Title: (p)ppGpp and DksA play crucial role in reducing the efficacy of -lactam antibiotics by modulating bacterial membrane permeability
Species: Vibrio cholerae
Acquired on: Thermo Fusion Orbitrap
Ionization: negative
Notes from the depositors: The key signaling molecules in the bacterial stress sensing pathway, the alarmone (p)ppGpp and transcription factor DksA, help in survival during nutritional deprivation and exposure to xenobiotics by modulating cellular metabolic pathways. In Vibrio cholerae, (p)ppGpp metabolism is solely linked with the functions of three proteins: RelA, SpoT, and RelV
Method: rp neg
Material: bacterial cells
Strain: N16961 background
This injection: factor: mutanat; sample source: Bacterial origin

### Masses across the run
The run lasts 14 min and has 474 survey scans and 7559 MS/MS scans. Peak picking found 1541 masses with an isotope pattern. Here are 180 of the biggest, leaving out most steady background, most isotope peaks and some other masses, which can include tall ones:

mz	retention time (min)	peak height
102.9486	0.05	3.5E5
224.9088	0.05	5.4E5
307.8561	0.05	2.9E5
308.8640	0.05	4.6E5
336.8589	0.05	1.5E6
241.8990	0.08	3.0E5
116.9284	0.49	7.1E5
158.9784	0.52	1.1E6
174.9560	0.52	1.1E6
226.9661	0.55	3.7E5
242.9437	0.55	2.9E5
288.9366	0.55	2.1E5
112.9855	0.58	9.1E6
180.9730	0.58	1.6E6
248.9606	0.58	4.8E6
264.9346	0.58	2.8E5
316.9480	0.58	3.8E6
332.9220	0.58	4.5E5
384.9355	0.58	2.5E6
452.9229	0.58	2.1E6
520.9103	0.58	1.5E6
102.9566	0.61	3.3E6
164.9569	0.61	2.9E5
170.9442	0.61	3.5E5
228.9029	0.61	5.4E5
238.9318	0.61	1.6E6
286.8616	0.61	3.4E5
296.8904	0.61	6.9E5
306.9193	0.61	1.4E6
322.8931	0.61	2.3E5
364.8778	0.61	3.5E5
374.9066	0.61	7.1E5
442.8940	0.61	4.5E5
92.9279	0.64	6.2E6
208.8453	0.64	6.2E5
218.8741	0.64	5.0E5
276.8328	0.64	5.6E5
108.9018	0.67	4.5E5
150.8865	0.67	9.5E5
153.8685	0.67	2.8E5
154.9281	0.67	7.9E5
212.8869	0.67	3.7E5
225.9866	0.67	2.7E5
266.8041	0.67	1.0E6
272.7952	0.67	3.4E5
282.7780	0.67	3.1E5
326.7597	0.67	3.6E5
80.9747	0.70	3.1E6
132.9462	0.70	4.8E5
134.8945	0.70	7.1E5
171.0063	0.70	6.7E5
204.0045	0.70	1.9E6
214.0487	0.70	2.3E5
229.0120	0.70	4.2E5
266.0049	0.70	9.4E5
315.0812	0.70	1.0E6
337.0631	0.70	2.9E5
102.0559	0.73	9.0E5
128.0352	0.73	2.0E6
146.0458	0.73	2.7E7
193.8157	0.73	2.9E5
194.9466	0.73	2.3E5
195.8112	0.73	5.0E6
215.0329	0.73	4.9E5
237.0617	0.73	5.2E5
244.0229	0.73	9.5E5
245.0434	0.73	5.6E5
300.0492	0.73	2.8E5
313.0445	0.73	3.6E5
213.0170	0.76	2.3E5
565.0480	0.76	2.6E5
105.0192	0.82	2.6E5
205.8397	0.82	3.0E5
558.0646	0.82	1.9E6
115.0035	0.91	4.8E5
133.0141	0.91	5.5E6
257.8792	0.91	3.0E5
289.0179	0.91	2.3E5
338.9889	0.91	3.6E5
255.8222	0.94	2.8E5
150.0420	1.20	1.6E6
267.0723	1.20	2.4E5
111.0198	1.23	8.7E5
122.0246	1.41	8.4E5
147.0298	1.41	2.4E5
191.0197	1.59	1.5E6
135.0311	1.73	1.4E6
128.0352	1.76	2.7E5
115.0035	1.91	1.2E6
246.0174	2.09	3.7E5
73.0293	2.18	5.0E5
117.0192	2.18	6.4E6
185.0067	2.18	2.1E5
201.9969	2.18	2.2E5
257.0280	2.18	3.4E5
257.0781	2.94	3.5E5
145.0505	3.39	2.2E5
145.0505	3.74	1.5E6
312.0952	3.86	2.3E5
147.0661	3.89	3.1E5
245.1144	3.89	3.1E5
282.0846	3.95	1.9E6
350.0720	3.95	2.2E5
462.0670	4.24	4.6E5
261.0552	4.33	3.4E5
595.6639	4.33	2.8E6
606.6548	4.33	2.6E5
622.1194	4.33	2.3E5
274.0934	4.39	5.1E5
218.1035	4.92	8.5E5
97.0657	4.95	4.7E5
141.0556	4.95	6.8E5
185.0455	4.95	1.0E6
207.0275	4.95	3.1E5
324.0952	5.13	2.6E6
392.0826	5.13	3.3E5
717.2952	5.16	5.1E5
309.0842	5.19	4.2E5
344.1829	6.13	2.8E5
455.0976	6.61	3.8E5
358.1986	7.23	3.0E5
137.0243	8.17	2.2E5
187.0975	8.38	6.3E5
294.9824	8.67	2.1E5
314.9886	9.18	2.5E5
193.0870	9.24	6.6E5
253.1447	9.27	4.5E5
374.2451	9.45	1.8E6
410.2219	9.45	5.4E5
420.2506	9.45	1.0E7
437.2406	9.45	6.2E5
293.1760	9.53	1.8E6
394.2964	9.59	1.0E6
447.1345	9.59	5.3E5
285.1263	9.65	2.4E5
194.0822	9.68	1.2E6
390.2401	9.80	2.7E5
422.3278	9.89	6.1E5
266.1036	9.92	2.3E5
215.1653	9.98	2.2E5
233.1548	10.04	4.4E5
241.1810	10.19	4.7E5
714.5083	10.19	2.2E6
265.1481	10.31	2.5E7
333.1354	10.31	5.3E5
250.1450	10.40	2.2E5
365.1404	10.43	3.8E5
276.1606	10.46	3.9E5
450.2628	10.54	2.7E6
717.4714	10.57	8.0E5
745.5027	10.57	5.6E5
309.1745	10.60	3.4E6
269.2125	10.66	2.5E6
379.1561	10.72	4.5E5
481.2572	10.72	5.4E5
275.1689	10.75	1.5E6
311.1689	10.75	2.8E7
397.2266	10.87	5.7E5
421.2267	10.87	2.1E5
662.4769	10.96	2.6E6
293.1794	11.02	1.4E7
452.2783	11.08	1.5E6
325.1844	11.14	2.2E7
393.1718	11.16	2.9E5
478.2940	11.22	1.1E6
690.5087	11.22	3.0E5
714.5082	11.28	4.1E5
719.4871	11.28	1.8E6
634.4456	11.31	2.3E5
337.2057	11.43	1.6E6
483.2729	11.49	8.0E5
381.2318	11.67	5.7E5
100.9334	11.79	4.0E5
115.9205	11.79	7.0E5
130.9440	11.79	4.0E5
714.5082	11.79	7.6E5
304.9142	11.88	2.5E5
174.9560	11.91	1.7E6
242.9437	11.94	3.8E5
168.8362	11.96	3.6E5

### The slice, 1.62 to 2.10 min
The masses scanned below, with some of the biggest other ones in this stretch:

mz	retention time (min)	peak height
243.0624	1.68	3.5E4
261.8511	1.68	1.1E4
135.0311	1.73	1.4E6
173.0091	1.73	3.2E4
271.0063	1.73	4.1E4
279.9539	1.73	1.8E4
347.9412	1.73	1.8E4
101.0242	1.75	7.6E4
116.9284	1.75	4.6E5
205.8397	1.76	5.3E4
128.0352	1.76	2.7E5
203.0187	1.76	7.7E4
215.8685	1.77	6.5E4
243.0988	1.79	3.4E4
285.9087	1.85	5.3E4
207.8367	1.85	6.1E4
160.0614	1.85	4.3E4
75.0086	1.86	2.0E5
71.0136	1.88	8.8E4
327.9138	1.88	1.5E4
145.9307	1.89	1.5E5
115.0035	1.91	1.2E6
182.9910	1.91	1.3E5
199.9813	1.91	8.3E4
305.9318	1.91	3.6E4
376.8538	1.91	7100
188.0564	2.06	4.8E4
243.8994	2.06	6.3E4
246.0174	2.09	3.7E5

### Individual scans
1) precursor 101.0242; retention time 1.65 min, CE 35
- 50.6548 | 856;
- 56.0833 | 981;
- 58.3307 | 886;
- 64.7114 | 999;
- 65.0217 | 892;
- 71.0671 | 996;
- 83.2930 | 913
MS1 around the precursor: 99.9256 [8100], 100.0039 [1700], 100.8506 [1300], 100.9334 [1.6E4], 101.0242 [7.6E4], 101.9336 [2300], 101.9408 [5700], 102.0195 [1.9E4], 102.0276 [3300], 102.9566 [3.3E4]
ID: Ion formula C4H5O3-; adduct and structure open. A better scan would help confirm this. Much of the strong signal is not assigned to this ion.

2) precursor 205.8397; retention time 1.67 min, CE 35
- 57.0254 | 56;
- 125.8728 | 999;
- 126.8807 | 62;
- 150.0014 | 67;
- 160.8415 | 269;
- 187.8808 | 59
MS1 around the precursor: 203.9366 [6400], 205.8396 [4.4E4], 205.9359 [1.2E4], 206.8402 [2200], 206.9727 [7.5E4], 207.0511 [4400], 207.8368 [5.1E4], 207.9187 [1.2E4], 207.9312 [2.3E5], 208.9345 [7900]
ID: Likely inorganic or metal-containing ion.

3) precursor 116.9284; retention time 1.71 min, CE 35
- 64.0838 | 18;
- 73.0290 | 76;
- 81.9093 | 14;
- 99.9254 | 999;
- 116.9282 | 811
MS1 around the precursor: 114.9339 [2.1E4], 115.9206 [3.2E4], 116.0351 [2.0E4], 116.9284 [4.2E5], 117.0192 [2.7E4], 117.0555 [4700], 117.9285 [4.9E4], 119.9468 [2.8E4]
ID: Likely inorganic or metal-containing ion.

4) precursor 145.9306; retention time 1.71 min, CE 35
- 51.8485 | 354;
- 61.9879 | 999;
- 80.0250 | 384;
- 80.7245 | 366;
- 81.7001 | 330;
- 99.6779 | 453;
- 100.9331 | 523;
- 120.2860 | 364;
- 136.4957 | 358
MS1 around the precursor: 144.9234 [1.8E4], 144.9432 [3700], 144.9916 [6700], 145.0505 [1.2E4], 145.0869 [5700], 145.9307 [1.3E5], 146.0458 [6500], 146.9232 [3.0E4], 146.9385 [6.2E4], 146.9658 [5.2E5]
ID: Likely inorganic or metal-containing ion. A better scan would help confirm this.

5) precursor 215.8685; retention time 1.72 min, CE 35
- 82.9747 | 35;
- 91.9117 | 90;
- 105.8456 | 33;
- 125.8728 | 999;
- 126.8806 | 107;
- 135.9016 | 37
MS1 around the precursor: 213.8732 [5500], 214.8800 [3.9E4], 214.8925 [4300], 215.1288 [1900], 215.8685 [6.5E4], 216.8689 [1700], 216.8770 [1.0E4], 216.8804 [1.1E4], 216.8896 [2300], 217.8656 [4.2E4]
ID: Likely inorganic or metal-containing ion.

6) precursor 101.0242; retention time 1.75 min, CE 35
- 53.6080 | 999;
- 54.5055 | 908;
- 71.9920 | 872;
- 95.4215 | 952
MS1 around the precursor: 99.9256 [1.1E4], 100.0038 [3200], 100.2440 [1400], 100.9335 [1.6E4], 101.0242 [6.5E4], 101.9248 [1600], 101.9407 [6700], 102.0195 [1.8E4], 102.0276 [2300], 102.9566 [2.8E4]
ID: Ion formula C4H5O3-; adduct and structure open. A better scan would help confirm this. Much of the strong signal is not assigned to this ion.

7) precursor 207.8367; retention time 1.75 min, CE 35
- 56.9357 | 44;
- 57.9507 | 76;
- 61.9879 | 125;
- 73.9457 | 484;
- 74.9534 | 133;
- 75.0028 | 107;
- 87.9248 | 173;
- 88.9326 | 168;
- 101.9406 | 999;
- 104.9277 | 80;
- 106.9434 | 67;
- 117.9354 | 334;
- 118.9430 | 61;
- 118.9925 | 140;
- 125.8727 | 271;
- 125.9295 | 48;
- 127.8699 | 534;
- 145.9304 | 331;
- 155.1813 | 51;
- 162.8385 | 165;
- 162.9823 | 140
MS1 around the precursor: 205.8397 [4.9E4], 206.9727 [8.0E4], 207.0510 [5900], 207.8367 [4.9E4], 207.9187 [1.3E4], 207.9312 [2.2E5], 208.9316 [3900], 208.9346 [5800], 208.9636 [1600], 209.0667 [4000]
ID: Likely inorganic or metal-containing ion. The spectrum may be mixed.

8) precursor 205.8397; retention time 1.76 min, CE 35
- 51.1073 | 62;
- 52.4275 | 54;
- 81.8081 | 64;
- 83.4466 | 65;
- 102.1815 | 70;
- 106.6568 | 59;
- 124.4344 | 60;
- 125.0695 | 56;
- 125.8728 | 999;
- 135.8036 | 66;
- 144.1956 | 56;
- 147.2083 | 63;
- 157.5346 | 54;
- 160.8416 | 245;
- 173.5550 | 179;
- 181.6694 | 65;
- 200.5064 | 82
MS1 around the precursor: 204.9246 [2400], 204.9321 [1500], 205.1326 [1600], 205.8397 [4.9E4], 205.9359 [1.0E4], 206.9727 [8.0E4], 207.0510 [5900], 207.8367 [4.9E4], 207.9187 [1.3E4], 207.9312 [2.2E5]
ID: Likely inorganic or metal-containing ion. A better scan would help confirm this.

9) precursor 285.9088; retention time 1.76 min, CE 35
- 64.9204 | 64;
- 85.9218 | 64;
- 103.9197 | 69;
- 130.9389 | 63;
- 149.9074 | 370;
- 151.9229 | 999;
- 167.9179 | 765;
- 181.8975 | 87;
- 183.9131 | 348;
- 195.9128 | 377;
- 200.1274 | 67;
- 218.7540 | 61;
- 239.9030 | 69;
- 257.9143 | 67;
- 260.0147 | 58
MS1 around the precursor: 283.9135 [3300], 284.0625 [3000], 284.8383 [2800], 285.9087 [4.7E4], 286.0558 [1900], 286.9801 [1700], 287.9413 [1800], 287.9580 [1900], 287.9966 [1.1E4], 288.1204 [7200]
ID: Likely inorganic or metal-containing ion.

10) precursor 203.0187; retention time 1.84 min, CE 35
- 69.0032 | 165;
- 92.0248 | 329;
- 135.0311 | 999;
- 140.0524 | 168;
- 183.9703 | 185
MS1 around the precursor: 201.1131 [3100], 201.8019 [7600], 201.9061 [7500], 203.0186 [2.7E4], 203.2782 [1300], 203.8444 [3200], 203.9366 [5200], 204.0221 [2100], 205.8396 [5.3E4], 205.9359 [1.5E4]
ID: Ion formula C6H4N4NaO3-; adduct and structure open. Class: Imidazopyrimidines. This ion alone may not settle the call.
Annotated peaks:
  m/z 135.0311 C5H3N4O- (CHNaO2 lost)
  m/z 92.0248 C4H2N3-

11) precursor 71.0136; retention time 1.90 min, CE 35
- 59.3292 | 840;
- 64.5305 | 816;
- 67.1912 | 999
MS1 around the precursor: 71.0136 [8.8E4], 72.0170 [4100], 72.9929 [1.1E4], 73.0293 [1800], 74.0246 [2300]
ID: Tentative composition C3H3O2-. May be an in-source fragment. Much of the strong signal is not assigned to this ion.

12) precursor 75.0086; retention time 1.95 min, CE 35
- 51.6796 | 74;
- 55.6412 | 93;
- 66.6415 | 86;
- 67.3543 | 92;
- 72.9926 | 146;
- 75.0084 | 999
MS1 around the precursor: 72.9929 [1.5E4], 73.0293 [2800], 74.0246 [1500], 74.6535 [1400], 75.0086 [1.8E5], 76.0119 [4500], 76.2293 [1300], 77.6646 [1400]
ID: Ion formula C2H3O3-; adduct and structure open. A better scan would help confirm this.

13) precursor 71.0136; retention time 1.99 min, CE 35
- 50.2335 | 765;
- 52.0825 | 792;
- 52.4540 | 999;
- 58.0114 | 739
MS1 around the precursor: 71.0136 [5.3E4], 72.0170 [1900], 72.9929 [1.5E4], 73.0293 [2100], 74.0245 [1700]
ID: Tentative composition C3H3O2-. May be an in-source fragment. Much of the strong signal is not assigned to this ion.

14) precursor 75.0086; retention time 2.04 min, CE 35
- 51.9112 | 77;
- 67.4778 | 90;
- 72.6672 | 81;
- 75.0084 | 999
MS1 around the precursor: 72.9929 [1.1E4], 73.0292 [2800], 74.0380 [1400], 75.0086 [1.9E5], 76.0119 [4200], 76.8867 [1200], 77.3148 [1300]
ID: Ion formula C2H3O3-; adduct and structure open. A better scan would help confirm this.

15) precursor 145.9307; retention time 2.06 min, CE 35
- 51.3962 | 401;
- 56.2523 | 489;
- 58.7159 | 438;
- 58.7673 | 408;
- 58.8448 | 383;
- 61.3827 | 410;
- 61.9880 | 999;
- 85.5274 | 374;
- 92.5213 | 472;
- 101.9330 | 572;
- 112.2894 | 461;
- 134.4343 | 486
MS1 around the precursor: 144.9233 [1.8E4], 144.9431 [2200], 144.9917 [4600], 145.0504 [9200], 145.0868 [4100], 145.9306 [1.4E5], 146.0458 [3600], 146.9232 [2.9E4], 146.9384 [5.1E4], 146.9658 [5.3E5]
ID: Likely inorganic or metal-containing ion. A better scan would help confirm this.

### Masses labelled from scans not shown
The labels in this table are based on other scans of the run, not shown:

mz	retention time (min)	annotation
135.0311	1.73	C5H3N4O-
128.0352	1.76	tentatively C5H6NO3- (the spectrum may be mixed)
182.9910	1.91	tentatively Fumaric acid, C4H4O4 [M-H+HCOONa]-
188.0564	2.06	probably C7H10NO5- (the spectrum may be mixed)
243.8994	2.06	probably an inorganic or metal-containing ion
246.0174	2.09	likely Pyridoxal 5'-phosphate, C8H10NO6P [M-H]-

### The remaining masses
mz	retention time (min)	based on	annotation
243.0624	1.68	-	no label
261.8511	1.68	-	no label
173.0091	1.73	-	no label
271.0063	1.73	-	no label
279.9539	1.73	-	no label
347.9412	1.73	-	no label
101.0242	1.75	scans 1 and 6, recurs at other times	probably C4H5O3- (the spectrum may be mixed) (perhaps background, or a peak's tail)
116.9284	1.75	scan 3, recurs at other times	probably an inorganic or metal-containing ion (perhaps background, or a peak's tail)
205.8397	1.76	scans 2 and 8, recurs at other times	probably an inorganic or metal-containing ion (perhaps background, or a peak's tail)
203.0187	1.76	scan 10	probably C6H4N4NaO3-
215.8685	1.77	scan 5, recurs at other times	probably an inorganic or metal-containing ion (perhaps background, or a peak's tail)
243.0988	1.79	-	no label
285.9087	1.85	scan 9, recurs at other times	probably an inorganic or metal-containing ion (perhaps background, or a peak's tail)
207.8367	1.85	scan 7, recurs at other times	probably an inorganic or metal-containing ion (perhaps background, or a peak's tail)
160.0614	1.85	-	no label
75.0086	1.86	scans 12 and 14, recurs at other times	probably C2H3O3- (perhaps background, or a peak's tail)
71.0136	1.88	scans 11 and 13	tentatively C3H3O2- (the spectrum may be mixed)
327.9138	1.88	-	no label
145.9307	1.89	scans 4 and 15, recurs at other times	probably an inorganic or metal-containing ion (perhaps background, or a peak's tail)
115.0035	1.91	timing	probably [M-H]- of the molecule that gives 182.9910 (tentatively Fumaric acid)
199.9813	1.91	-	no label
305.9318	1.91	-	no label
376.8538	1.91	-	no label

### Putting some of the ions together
- At 1.91 min, 2 masses probably come from one molecule, tentatively Fumaric acid (C4H4O4): 182.9910 [M-H+HCOONa]- and 115.0035 [M-H]-.